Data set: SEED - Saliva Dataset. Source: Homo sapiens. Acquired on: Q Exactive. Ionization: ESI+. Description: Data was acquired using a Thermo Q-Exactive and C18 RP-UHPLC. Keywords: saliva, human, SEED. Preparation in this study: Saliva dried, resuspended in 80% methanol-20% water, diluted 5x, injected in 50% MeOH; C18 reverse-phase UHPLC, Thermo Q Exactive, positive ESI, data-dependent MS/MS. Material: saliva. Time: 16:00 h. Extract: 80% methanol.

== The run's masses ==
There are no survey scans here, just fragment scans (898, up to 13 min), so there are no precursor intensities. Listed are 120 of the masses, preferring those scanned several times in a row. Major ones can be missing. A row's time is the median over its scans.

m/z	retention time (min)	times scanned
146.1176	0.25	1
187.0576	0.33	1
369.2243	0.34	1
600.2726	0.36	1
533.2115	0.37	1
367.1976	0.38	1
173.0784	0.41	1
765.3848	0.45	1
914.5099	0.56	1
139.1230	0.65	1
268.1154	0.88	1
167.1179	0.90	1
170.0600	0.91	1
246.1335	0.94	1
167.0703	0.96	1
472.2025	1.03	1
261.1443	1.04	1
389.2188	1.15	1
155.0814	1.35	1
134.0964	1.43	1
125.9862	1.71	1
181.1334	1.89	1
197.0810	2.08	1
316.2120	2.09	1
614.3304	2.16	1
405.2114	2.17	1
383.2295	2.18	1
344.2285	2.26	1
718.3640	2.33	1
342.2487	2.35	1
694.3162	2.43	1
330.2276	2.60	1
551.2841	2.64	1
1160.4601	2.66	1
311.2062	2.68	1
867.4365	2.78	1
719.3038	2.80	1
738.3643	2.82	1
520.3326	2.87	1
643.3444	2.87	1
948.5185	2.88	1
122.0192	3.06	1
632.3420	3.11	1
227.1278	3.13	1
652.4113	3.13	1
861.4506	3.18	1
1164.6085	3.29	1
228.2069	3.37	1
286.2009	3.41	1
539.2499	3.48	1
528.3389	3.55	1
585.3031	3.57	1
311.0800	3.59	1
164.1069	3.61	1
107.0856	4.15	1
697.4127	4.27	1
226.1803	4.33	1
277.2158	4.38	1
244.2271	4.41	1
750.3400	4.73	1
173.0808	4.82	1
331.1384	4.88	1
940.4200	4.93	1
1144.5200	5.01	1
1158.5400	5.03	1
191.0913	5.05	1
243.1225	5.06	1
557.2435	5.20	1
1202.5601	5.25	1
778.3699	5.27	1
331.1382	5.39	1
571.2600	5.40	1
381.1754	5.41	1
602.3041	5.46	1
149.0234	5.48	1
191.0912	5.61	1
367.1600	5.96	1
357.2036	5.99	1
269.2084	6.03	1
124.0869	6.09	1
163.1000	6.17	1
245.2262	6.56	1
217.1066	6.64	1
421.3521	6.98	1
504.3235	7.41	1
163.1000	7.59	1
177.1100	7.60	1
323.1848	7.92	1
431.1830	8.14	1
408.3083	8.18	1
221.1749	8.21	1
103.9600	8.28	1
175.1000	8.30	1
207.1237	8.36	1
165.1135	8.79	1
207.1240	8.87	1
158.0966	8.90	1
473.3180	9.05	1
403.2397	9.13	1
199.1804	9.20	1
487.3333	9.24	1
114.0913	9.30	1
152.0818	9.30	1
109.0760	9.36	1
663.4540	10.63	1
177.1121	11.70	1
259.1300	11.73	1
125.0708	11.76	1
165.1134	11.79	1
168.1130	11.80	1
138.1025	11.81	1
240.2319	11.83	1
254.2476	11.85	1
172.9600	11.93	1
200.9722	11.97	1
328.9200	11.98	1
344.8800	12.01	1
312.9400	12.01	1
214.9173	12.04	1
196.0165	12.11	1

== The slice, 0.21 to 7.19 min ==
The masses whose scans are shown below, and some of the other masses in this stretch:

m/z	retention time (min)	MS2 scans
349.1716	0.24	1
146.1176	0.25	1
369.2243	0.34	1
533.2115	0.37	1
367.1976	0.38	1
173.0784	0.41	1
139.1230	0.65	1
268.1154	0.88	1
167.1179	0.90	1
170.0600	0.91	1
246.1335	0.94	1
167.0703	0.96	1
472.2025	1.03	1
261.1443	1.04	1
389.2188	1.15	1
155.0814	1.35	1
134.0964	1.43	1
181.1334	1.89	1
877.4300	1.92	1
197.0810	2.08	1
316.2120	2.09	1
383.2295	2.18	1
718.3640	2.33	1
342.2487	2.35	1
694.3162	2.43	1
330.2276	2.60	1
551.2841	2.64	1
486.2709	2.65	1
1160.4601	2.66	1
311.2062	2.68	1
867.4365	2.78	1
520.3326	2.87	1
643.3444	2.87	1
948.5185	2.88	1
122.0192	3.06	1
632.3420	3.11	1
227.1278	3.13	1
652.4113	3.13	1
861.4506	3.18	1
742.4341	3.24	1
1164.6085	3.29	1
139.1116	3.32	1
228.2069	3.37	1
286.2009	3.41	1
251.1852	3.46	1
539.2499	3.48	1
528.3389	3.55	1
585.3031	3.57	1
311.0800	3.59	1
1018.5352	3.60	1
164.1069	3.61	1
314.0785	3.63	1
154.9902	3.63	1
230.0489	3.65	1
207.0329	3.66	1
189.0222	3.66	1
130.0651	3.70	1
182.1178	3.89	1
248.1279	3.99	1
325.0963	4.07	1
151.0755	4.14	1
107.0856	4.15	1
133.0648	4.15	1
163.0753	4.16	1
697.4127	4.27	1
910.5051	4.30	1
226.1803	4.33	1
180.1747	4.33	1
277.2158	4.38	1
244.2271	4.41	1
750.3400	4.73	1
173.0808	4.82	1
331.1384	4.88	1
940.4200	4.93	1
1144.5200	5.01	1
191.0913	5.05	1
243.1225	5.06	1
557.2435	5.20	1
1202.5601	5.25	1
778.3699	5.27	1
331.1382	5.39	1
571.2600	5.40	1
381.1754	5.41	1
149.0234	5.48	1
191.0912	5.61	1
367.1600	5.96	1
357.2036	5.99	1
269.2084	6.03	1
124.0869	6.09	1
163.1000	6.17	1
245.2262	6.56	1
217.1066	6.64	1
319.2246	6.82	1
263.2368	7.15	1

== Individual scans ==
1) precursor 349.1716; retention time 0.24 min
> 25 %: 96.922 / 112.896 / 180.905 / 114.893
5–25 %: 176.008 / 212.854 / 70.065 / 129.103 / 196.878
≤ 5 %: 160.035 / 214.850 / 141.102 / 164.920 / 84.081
By mass alone: 129.103 C6H13N2O+, 70.065 C4H8N+.

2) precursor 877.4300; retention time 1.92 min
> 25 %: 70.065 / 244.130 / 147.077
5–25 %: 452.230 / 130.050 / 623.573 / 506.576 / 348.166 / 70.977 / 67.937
By mass alone: 147.077 C5H11N2O3+, 130.050 C5H8NO3+, 70.065 C4H8N+.

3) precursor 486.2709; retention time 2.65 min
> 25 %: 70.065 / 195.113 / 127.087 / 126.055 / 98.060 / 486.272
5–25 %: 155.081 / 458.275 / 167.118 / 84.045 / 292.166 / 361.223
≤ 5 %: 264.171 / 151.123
Best ion formula, uncertain: C25H36N5O5+. This ion alone may not settle the call. (p = 0.71).
Peak formulas, by exact mass:
m/z 486.272 C25H36N5O5+ (precursor)
m/z 458.275 C24H36N5O4+ loss of CO
m/z 361.223 C19H29N4O3+
m/z 292.166 C15H22N3O3+
m/z 264.171 C14H22N3O2+
m/z 195.113 C10H15N2O2+
m/z 167.118 C9H15N2O+
m/z 155.081 C7H11N2O2+
m/z 151.123 C9H15N2+
m/z 127.087 C6H11N2O+
m/z 126.055 C6H8NO2+
m/z 98.060 C5H8NO+
m/z 84.045 C4H6NO+
m/z 70.065 C4H8N+

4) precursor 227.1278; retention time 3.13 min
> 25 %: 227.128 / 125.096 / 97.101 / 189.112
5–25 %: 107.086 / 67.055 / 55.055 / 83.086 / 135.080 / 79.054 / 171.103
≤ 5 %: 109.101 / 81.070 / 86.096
The ion is C12H19O4+. (p = 0.99).
Peak formulas, by exact mass:
m/z 227.128 C12H19O4+ (precursor)
m/z 189.112 C9H17O4+ loss of C3H2
m/z 171.103 C9H15O3+ loss of C3H4O
m/z 135.080 C9H11O+ loss of C3H8O3
m/z 125.096 C8H13O+
m/z 109.101 C8H13+
m/z 107.086 C8H11+
m/z 97.101 C7H13+
m/z 83.086 C6H11+
m/z 81.070 C6H9+
m/z 79.054 C6H7+
m/z 67.055 C5H7+
m/z 55.055 C4H7+

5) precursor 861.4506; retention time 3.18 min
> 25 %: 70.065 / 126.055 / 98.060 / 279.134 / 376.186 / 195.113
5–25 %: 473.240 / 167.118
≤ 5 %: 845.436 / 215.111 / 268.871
Ion C44H61N8O10+, likely [M+H]+ of C44H60N8O10; structure open. (p = 0.92).
Candidates for C44H60N8O10 [M+H]+, with the chance of each:
0.22 O=C(O)C(Cc1ccc(O)cc1)NC(=O)C1CCCN1C(=O)C1CCCN1C(=O)C1CCCN1C(=O)C1CCCN1C(=O)C1CCCN1C(=O)C1CCCN1C(=O)C1CCCN1 (in silico)
0.78 not listed
Peak formulas, by exact mass:
m/z 376.186 C19H26N3O5+
m/z 279.134 C14H19N2O4+
m/z 195.113 C10H15N2O2+
m/z 167.118 C9H15N2O+
m/z 126.055 C6H8NO2+
m/z 98.060 C5H8NO+
m/z 70.065 C4H8N+

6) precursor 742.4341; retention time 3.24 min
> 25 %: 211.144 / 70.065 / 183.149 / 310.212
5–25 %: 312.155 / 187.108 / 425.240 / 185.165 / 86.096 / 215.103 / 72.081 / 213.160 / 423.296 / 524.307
Ion C34H60N7O11+, likely [M+H]+ of C34H59N7O11; structure open. (p = 1.00).
Peak formulas, by exact mass:
m/z 310.212 C16H28N3O3+
m/z 215.103 C9H15N2O4+
m/z 213.160 C11H21N2O2+
m/z 211.144 C11H19N2O2+
m/z 187.108 C8H15N2O3+
m/z 185.165 C10H21N2O+
m/z 183.149 C10H19N2O+
m/z 86.096 C5H12N+
m/z 72.081 C4H10N+
m/z 70.065 C4H8N+

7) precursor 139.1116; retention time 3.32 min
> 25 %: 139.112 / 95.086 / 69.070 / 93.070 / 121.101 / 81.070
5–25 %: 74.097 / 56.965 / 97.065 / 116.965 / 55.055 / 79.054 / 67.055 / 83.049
The ion is C9H15O+. (p = 1.00).
Peak formulas, by exact mass:
m/z 139.112 C9H15O+ (precursor)
m/z 121.101 C9H13+ loss of H2O
m/z 97.065 C6H9O+ loss of C3H6
m/z 95.086 C7H11+ loss of C2H4O
m/z 93.070 C7H9+ loss of C2H6O
m/z 83.049 C5H7O+ loss of C4H8
m/z 81.070 C6H9+ loss of C3H6O
m/z 79.054 C6H7+ loss of C3H8O
m/z 69.070 C5H9+ loss of C4H6O
m/z 67.055 C5H7+ loss of C4H8O
m/z 55.055 C4H7+ loss of C5H8O

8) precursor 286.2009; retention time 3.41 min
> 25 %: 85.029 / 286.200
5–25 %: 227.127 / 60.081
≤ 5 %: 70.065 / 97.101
Level 3: CAR 8:1 | C15H27NO4 | [M+H]+.
Peak formulas, by exact mass:
m/z 286.200 C15H28NO4+ (precursor)
m/z 227.127 C12H19O4+ loss of C3H9N
m/z 85.029 C4H5O2+
m/z 60.081 C3H10N+

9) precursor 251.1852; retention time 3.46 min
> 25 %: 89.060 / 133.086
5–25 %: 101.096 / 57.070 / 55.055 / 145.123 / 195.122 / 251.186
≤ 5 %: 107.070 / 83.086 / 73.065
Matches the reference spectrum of Tetraethyleneglycol monobutyl ether. Formula C12H26O5, ion [M+H]+, structure CCCCOCCOCCOCCOCCO.
Peak formulas, by exact mass:
m/z 251.186 C12H27O5+ (precursor)
m/z 195.122 C8H19O5+ (*OCCOCCOCCOCCO)
m/z 145.123 C8H17O2+ (*CCOCCOCCCC)
m/z 133.086 C6H13O3+ (*CCOCCOCCO)
m/z 107.070 C4H11O3+ (*OCCOCCO)
m/z 101.096 C6H13O+ (*CCOCCCC)
m/z 89.060 C4H9O2+ (*CCOCCO)
m/z 83.086 C6H11+
m/z 73.065 C4H9O+ (*OCCCC)
m/z 57.070 C4H9+ (*CCCC)
m/z 55.055 C4H7+

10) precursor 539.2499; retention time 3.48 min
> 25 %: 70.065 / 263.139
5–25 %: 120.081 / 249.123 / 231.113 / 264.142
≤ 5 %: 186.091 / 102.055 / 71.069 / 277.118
The ion is C28H35N4O7+. (p = 0.99).
Peak formulas, by exact mass:
m/z 263.139 C14H19N2O3+
m/z 249.123 C13H17N2O3+
m/z 231.113 C13H15N2O2+
m/z 120.081 C8H10N+
m/z 70.065 C4H8N+

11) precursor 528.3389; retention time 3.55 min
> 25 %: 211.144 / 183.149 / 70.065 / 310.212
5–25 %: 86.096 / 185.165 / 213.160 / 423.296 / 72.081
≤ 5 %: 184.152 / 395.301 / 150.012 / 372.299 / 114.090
Ion C25H46N5O7+, likely [M+H]+ of C25H45N5O7; structure open. (p = 1.00).
Peak formulas, by exact mass:
m/z 423.296 C22H39N4O4+
m/z 310.212 C16H28N3O3+
m/z 213.160 C11H21N2O2+
m/z 211.144 C11H19N2O2+
m/z 185.165 C10H21N2O+
m/z 183.149 C10H19N2O+
m/z 86.096 C5H12N+
m/z 72.081 C4H10N+
m/z 70.065 C4H8N+

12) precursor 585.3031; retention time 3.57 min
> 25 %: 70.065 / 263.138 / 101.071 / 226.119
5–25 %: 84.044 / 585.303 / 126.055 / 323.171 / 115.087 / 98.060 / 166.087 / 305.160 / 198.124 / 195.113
Ion C29H41N6O7+, likely [M+H]+ of C29H40N6O7; structure open. (p = 1.00). Likely class: Polypeptides.
Candidates for C29H40N6O7 [M+H]+, with the chance of each:
0.22 NC(=O)CCC(NC(=O)C1CCCN1C(=O)C1CCCN1)C(=O)N1CCCC1C(=O)NC(Cc1ccccc1)C(=O)O (in silico)
0.78 not listed
Peak formulas, by exact mass:
m/z 585.303 C29H41N6O7+ (precursor)
m/z 323.171 C15H23N4O4+
m/z 263.138 C14H19N2O3+
m/z 226.119 C10H16N3O3+
m/z 198.124 C9H16N3O2+
m/z 195.113 C10H15N2O2+
m/z 166.087 C9H12NO2+
m/z 126.055 C6H8NO2+
m/z 115.087 C5H11N2O+
m/z 101.071 C4H9N2O+
m/z 98.060 C5H8NO+
m/z 84.044 C4H6NO+
m/z 70.065 C4H8N+

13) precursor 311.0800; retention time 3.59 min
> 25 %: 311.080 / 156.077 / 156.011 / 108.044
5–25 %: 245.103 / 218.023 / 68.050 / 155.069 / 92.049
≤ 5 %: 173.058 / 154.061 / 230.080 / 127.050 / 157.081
Neutral formula C12H14N4O4S ([M+H]+); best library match Sulfadimethoxine, SMILES n1c(OC)cc(NS(=O)(=O)c2ccc(N)cc2)nc1OC. Could also be Sulfadoxine (COc1ncnc(NS(=O)(=O)c2ccc(N)cc2)c1OC).
Peak formulas, by exact mass:
m/z 311.080 C12H15N4O4S+ (precursor)
m/z 245.103 C12H13N4O2+ loss of H2O2S
m/z 218.023 C6H8N3O4S+ loss of C6H7N
m/z 156.077 C6H10N3O2+
m/z 156.011 C6H6NO2S+
m/z 154.061 C6H8N3O2+
m/z 127.050 C5H7N2O2+
m/z 108.044 C6H6NO+
m/z 92.049 C6H6N+

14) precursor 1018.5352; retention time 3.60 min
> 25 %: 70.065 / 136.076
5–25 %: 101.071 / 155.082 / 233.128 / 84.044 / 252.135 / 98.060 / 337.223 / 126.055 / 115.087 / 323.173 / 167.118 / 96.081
By mass alone: 167.118 C9H15N2O+, 155.082 C7H11N2O2+, 136.076 C8H10NO+, 126.055 C6H8NO2+, 115.087 C5H11N2O+, 101.071 C4H9N2O+, 98.060 C5H8NO+, 96.081 C6H10N+, 84.044 C4H6NO+, 70.065 C4H8N+.

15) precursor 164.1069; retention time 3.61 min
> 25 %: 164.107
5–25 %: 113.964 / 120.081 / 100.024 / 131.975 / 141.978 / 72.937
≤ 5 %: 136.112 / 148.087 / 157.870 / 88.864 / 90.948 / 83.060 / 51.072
Best ion formula, uncertain: C10H14NO+.

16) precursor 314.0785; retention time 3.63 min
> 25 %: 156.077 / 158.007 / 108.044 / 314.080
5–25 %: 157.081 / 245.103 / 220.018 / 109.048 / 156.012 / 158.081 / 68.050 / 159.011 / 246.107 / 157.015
By mass alone: 156.077 C6H10N3O2+, 108.044 C6H6NO+, 68.050 C4H6N+.

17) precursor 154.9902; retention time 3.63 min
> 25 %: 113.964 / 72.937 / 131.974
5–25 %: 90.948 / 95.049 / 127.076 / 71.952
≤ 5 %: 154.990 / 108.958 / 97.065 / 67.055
Reads as inorganic or metal-containing ion. (p = 0.80)

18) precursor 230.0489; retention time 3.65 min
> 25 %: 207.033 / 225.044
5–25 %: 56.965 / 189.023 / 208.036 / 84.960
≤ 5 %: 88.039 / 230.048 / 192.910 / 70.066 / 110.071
Reads as siloxane background ion. (p = 0.95)

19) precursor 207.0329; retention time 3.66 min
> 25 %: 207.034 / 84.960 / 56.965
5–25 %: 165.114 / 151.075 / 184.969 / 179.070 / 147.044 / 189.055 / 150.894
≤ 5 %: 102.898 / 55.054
Reads as inorganic or metal-containing ion. This scan alone may not settle the call. (p = 0.78)

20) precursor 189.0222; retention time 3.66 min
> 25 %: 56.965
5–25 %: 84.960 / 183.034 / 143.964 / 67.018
Reads as inorganic or metal-containing ion. (p = 0.65)

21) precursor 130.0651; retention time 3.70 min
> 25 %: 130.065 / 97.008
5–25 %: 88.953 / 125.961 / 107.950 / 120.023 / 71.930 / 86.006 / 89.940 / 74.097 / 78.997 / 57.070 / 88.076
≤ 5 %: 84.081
Best ion formula, uncertain: C9H8N+.

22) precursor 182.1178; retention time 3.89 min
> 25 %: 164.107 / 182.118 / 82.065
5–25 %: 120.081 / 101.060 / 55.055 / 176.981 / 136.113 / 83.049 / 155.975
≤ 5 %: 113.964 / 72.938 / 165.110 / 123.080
Ion C10H16NO2+, likely [M+H]+ of C10H15NO2; structure open. (p = 0.99).
Candidates for C10H15NO2 [M+H]+, with the chance of each:
0.06 Cc1cccn1CCCCC(=O)O (in silico)
0.05 5-(3-methyl-1H-pyrrol-2-yl)pentanoic acid, Cc1cc[nH]c1CCCCC(=O)O
0.05 5-(3-methylpyrrol-1-yl)pentanoic acid, Cc1ccn(CCCCC(=O)O)c1
0.84 not listed
Peak formulas, by exact mass:
m/z 182.118 C10H16NO2+ (precursor)
m/z 164.107 C10H14NO+ loss of H2O
m/z 136.113 C9H14N+ loss of CH2O2
m/z 120.081 C8H10N+ loss of C2H6O2
m/z 101.060 C5H9O2+ loss of C5H7N
m/z 83.049 C5H7O+ loss of C5H9NO
m/z 82.065 C5H8N+
m/z 55.055 C4H7+

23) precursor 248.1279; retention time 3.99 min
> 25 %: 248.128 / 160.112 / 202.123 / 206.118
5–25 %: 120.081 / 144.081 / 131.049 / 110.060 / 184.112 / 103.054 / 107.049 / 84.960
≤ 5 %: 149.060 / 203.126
Ion C14H18NO3+, likely [M+H]+ of C14H17NO3; structure open. (p = 0.99). Likely class: Carboxylic acids and derivatives.
Candidates for C14H17NO3 [M+H]+, with the chance of each:
0.44 2-(4-oxopent-2-en-2-ylamino)-3-phenylpropanoic acid, CC(=O)C=C(C)NC(Cc1ccccc1)C(=O)O
0.56 not listed
Peak formulas, by exact mass:
m/z 248.128 C14H18NO3+ (precursor)
m/z 206.118 C12H16NO2+ loss of C2H2O
m/z 202.123 C13H16NO+ loss of CH2O2
m/z 184.112 C13H14N+ loss of CH2O2 + H2O
m/z 160.112 C11H14N+ loss of C3H4O3
m/z 149.060 C9H9O2+ loss of C5H9NO
m/z 144.081 C10H10N+
m/z 131.049 C9H7O+
m/z 120.081 C8H10N+
m/z 110.060 C6H8NO+
m/z 107.049 C7H7O+
m/z 103.054 C8H7+

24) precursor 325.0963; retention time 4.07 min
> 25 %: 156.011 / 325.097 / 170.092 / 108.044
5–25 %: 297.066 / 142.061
Ion C13H17N4O4S+, likely [M+H]+ of C13H16N4O4S; structure open. (p = 0.99).
Candidates for C13H16N4O4S [M+H]+, with the chance of each:
0.09 CCOc1nc(NS(=O)(=O)c2ccc(N)cc2)cc(OC)n1 (in silico)
0.05 CCOc1cc(NS(=O)(=O)c2ccc(N)cc2)nc(OC)n1 (in silico)
0.03 CCOc1cc(OC)nc(NS(=O)(=O)c2ccc(N)cc2)n1 (in silico)
0.83 not listed
Peak formulas, by exact mass:
m/z 325.097 C13H17N4O4S+ (precursor)
m/z 297.066 C11H13N4O4S+ loss of C2H4
m/z 170.092 C7H12N3O2+
m/z 156.011 C6H6NO2S+
m/z 142.061 C5H8N3O2+
m/z 108.044 C6H6NO+

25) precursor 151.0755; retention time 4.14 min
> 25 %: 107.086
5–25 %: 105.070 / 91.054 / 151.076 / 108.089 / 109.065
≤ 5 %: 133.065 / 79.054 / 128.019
Ion C9H11O2+, likely [M+H]+ of C9H10O2; structure open. (p = 0.99).
Candidates for C9H10O2 [M+H]+, with the chance of each:
0.23 3,4-Dimethylbenzoic acid, Cc1ccc(C(=O)O)cc1C
0.09 Hydrocinnamic acid, O=C(O)CCc1ccccc1
0.08 3,5-dimethylbenzoic acid, Cc1cc(C)cc(C(=O)O)c1
0.07 2,3-dimethylbenzoic acid, Cc1cccc(C(=O)O)c1C
0.05 2,4-dimethylbenzoic acid, Cc1ccc(C(=O)O)c(C)c1
0.48 not listed
Peak formulas, by exact mass:
m/z 151.076 C9H11O2+ (precursor)
m/z 133.065 C9H9O+ loss of H2O
m/z 109.065 C7H9O+ loss of C2H2O
m/z 107.086 C8H11+ loss of CO2
m/z 105.070 C8H9+ loss of CH2O2
m/z 91.054 C7H7+ loss of C2H4O2

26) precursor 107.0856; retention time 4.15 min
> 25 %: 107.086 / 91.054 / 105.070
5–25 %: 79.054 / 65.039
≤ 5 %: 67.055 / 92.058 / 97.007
The ion is C8H11+. (p = 1.00).
Peak formulas, by exact mass:
m/z 107.086 C8H11+ (precursor)
m/z 91.054 C7H7+ loss of CH4
m/z 79.054 C6H7+ loss of C2H4
m/z 67.055 C5H7+ loss of C3H4
m/z 65.039 C5H5+ loss of C3H6

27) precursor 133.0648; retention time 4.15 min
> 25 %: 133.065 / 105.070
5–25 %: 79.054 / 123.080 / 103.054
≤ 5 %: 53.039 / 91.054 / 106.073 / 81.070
Appears at about the same time as scan 25, and the two masses fit one molecule, C9H10O2, as [M+H]+ there and [M+H-H2O]+ here. That would make the ion C9H9O+.
Peak formulas, by exact mass:
m/z 133.065 C9H9O+ (precursor)
m/z 105.070 C8H9+ loss of CO
m/z 103.054 C8H7+ loss of CH2O
m/z 91.054 C7H7+ loss of C2H2O
m/z 79.054 C6H7+ loss of C3H2O
m/z 53.039 C4H5+ loss of C5H4O

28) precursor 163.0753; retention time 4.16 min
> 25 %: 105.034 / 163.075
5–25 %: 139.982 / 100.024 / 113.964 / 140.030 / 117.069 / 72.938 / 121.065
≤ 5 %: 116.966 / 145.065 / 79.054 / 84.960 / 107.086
The ion is C10H11O2+. (p = 0.94).
Candidates, with the chance of each:
0.05 3-hydroxypropyl benzoate, O=C(OCCCO)c1ccccc1 as [M+H-H2O]+
0.05 Benzoylacetone, CC(=O)CC(=O)c1ccccc1 as [M+H]+
0.04 Allyl benzoate, C=CCOC(=O)c1ccccc1 as [M+H]+
0.86 not listed
Peak formulas, by exact mass:
m/z 163.075 C10H11O2+ (precursor)
m/z 145.065 C10H9O+ loss of H2O
m/z 121.065 C8H9O+ loss of C2H2O
m/z 117.069 C9H9+ loss of CH2O2
m/z 107.086 C8H11+ loss of C2O2
m/z 105.034 C7H5O+ loss of C3H6O
m/z 79.054 C6H7+ loss of C4H4O2

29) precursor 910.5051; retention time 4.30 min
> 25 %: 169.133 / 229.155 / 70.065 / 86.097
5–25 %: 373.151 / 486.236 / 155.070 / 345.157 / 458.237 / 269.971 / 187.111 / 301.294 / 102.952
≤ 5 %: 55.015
Ion C45H68N9O11+, likely [M+H]+ of C45H67N9O11; structure open. (p = 0.88).
Peak formulas, by exact mass:
m/z 229.155 C11H21N2O3+
m/z 187.111 C13H15O+
m/z 169.133 C9H17N2O+
m/z 155.070 C8H11O3+
m/z 86.097 C5H12N+
m/z 70.065 C4H8N+

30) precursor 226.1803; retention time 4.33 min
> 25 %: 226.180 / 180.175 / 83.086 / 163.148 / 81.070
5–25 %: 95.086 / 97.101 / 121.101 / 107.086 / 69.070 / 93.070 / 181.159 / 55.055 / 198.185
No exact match. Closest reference: FA 13:1;O2 ([M+H-H2O]+ 227.1642), shifted by -0.9840 (+HN -O). Ion formula C13H24NO2+. Probably O replaced by NH (such as acid to amide); the site is not known. The scaffold is a hypothesis.
Peak formulas, by exact mass:
m/z 226.180 C13H24NO2+ (precursor)
m/z 181.159 C12H21O+ loss of CH3NO
m/z 180.175 C12H22N+ loss of CH2O2
m/z 163.148 C12H19+ loss of CH5NO2
m/z 121.101 C9H13+
m/z 107.086 C8H11+
m/z 97.101 C7H13+
m/z 95.086 C7H11+
m/z 93.070 C7H9+
m/z 83.086 C6H11+
m/z 81.070 C6H9+
m/z 69.070 C5H9+
m/z 55.055 C4H7+

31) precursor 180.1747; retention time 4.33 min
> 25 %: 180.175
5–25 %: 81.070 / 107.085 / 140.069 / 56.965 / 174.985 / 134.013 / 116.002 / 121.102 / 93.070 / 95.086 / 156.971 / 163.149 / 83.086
The ion is C12H22N+. May be an in-source fragment. (p = 0.97).
Peak formulas, by exact mass:
m/z 180.175 C12H22N+ (precursor)
m/z 163.149 C12H19+ loss of NH3
m/z 121.102 C9H13+ loss of C3H9N
m/z 107.085 C8H11+ loss of C4H11N
m/z 95.086 C7H11+ loss of C5H11N
m/z 93.070 C7H9+ loss of C5H13N
m/z 83.086 C6H11+ loss of C6H11N
m/z 81.070 C6H9+ loss of C6H13N

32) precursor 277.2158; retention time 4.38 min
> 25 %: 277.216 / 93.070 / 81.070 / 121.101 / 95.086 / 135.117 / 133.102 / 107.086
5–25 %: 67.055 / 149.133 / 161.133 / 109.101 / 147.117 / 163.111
The ion is C18H29O2+. (p = 1.00).
Peak formulas, by exact mass:
m/z 277.216 C18H29O2+ (precursor)
m/z 163.111 C11H15O+
m/z 161.133 C12H17+
m/z 149.133 C11H17+
m/z 147.117 C11H15+
m/z 135.117 C10H15+
m/z 133.102 C10H13+
m/z 121.101 C9H13+
m/z 109.101 C8H13+
m/z 107.086 C8H11+
m/z 95.086 C7H11+
m/z 93.070 C7H9+
m/z 81.070 C6H9+
m/z 67.055 C5H7+

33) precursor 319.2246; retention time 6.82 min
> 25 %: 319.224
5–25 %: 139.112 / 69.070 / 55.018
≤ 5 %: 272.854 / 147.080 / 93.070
Best ion formula, uncertain: C18H32NaO3+. This ion alone may not settle the call. (p = 0.81).
Peak formulas, by exact mass:
m/z 319.224 C18H32NaO3+ (precursor)
m/z 147.080 C10H11O+
m/z 139.112 C9H15O+
m/z 93.070 C7H9+
m/z 69.070 C5H9+
m/z 55.018 C3H3O+

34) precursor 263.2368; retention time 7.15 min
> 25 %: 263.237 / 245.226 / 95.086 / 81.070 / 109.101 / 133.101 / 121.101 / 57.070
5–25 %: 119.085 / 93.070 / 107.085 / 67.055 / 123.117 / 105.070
The ion is C18H31O+. (p = 1.00). Likely class: Fatty Acyls.
Peak formulas, by exact mass:
m/z 263.237 C18H31O+ (precursor)
m/z 245.226 C18H29+ loss of H2O
m/z 133.101 C10H13+
m/z 123.117 C9H15+
m/z 121.101 C9H13+
m/z 119.085 C9H11+
m/z 109.101 C8H13+
m/z 107.085 C8H11+
m/z 105.070 C8H9+
m/z 95.086 C7H11+
m/z 93.070 C7H9+
m/z 81.070 C6H9+
m/z 67.055 C5H7+
m/z 57.070 C4H9+

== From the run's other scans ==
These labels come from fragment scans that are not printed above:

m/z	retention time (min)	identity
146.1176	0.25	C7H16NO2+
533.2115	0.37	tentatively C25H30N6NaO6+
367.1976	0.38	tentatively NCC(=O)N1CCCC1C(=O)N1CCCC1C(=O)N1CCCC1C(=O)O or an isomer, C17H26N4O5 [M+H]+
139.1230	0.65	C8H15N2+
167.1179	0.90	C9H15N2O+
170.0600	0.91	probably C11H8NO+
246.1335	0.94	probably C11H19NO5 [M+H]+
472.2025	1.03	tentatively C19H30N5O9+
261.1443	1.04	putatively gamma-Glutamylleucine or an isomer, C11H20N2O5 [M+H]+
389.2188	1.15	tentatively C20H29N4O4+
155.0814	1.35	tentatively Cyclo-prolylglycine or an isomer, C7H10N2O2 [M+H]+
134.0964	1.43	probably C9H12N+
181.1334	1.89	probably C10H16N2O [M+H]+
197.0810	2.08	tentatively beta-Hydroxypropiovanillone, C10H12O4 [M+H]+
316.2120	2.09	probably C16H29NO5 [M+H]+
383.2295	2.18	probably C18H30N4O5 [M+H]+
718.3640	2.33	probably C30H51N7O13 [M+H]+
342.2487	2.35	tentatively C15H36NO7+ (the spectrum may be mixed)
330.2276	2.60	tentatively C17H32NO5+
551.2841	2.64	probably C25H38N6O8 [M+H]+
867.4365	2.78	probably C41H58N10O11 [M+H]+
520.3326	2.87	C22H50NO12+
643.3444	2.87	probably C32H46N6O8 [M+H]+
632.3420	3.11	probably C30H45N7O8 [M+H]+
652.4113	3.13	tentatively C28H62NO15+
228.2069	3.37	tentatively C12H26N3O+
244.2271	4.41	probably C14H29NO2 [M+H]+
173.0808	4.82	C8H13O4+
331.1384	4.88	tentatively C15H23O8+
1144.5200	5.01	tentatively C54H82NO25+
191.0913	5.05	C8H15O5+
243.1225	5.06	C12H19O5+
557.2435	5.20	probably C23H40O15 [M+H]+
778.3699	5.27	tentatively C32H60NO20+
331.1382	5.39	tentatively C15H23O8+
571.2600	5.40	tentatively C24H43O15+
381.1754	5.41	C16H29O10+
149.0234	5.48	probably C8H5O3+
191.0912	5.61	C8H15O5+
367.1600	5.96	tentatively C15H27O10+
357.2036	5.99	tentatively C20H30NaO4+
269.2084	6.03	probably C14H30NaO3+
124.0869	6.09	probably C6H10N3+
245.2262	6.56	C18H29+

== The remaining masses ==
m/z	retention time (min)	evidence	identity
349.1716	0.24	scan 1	no label
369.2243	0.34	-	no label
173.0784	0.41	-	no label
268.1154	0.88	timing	probably [M+Na]+ of the molecule that gives 246.1335 (C11H19NO5)
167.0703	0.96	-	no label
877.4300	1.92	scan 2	no label
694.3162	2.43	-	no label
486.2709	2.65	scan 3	tentatively C25H36N5O5+
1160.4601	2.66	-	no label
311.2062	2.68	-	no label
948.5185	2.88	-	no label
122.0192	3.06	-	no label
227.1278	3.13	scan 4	C12H19O4+
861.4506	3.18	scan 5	probably C44H60N8O10 [M+H]+
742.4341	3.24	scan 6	probably C34H59N7O11 [M+H]+
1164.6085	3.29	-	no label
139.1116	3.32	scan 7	C9H15O+
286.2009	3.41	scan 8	CAR 8:1, C15H27NO4 [M+H]+
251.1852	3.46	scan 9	putatively Tetraethyleneglycol monobutyl ether, C12H26O5 [M+H]+, usually a lab contaminant
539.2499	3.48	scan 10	C28H35N4O7+
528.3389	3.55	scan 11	probably C25H45N5O7 [M+H]+
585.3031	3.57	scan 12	probably C29H40N6O7 [M+H]+
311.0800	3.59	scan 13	putatively Sulfadimethoxine or an isomer, C12H14N4O4S [M+H]+, often an added standard
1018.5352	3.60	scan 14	no label
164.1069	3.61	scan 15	tentatively C10H14NO+
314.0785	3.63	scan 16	no label
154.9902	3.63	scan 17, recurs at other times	probably an inorganic or metal-containing ion (perhaps background, or a peak's tail)
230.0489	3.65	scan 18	probably a siloxane background ion
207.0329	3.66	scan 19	probably an inorganic or metal-containing ion
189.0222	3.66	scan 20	probably an inorganic or metal-containing ion
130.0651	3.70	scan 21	tentatively C9H8N+
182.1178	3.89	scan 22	probably C10H15NO2 [M+H]+
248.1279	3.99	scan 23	probably C14H17NO3 [M+H]+
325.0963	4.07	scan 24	probably C13H16N4O4S [M+H]+
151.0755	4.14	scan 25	probably C9H10O2 [M+H]+
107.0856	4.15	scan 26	C8H11+
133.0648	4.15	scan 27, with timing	probably [M+H-H2O]+ of the molecule that gives 151.0755 (C9H10O2)
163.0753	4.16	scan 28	C10H11O2+
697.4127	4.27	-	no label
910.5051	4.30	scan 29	probably C45H67N9O11 [M+H]+
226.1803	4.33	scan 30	C13H24NO2+
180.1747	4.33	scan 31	C12H22N+
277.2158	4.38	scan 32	C18H29O2+
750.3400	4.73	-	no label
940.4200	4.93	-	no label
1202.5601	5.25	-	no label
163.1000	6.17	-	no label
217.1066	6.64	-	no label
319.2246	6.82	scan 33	tentatively C18H32NaO3+
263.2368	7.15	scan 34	C18H31O+

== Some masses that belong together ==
- At 0.94 min, 2 masses probably come from one molecule, C11H19NO5: 246.1335 [M+H]+ and 268.1154 [M+Na]+.
- At 4.14 min, 2 masses probably come from one molecule, C9H10O2: 151.0755 [M+H]+ and 133.0648 [M+H-H2O]+.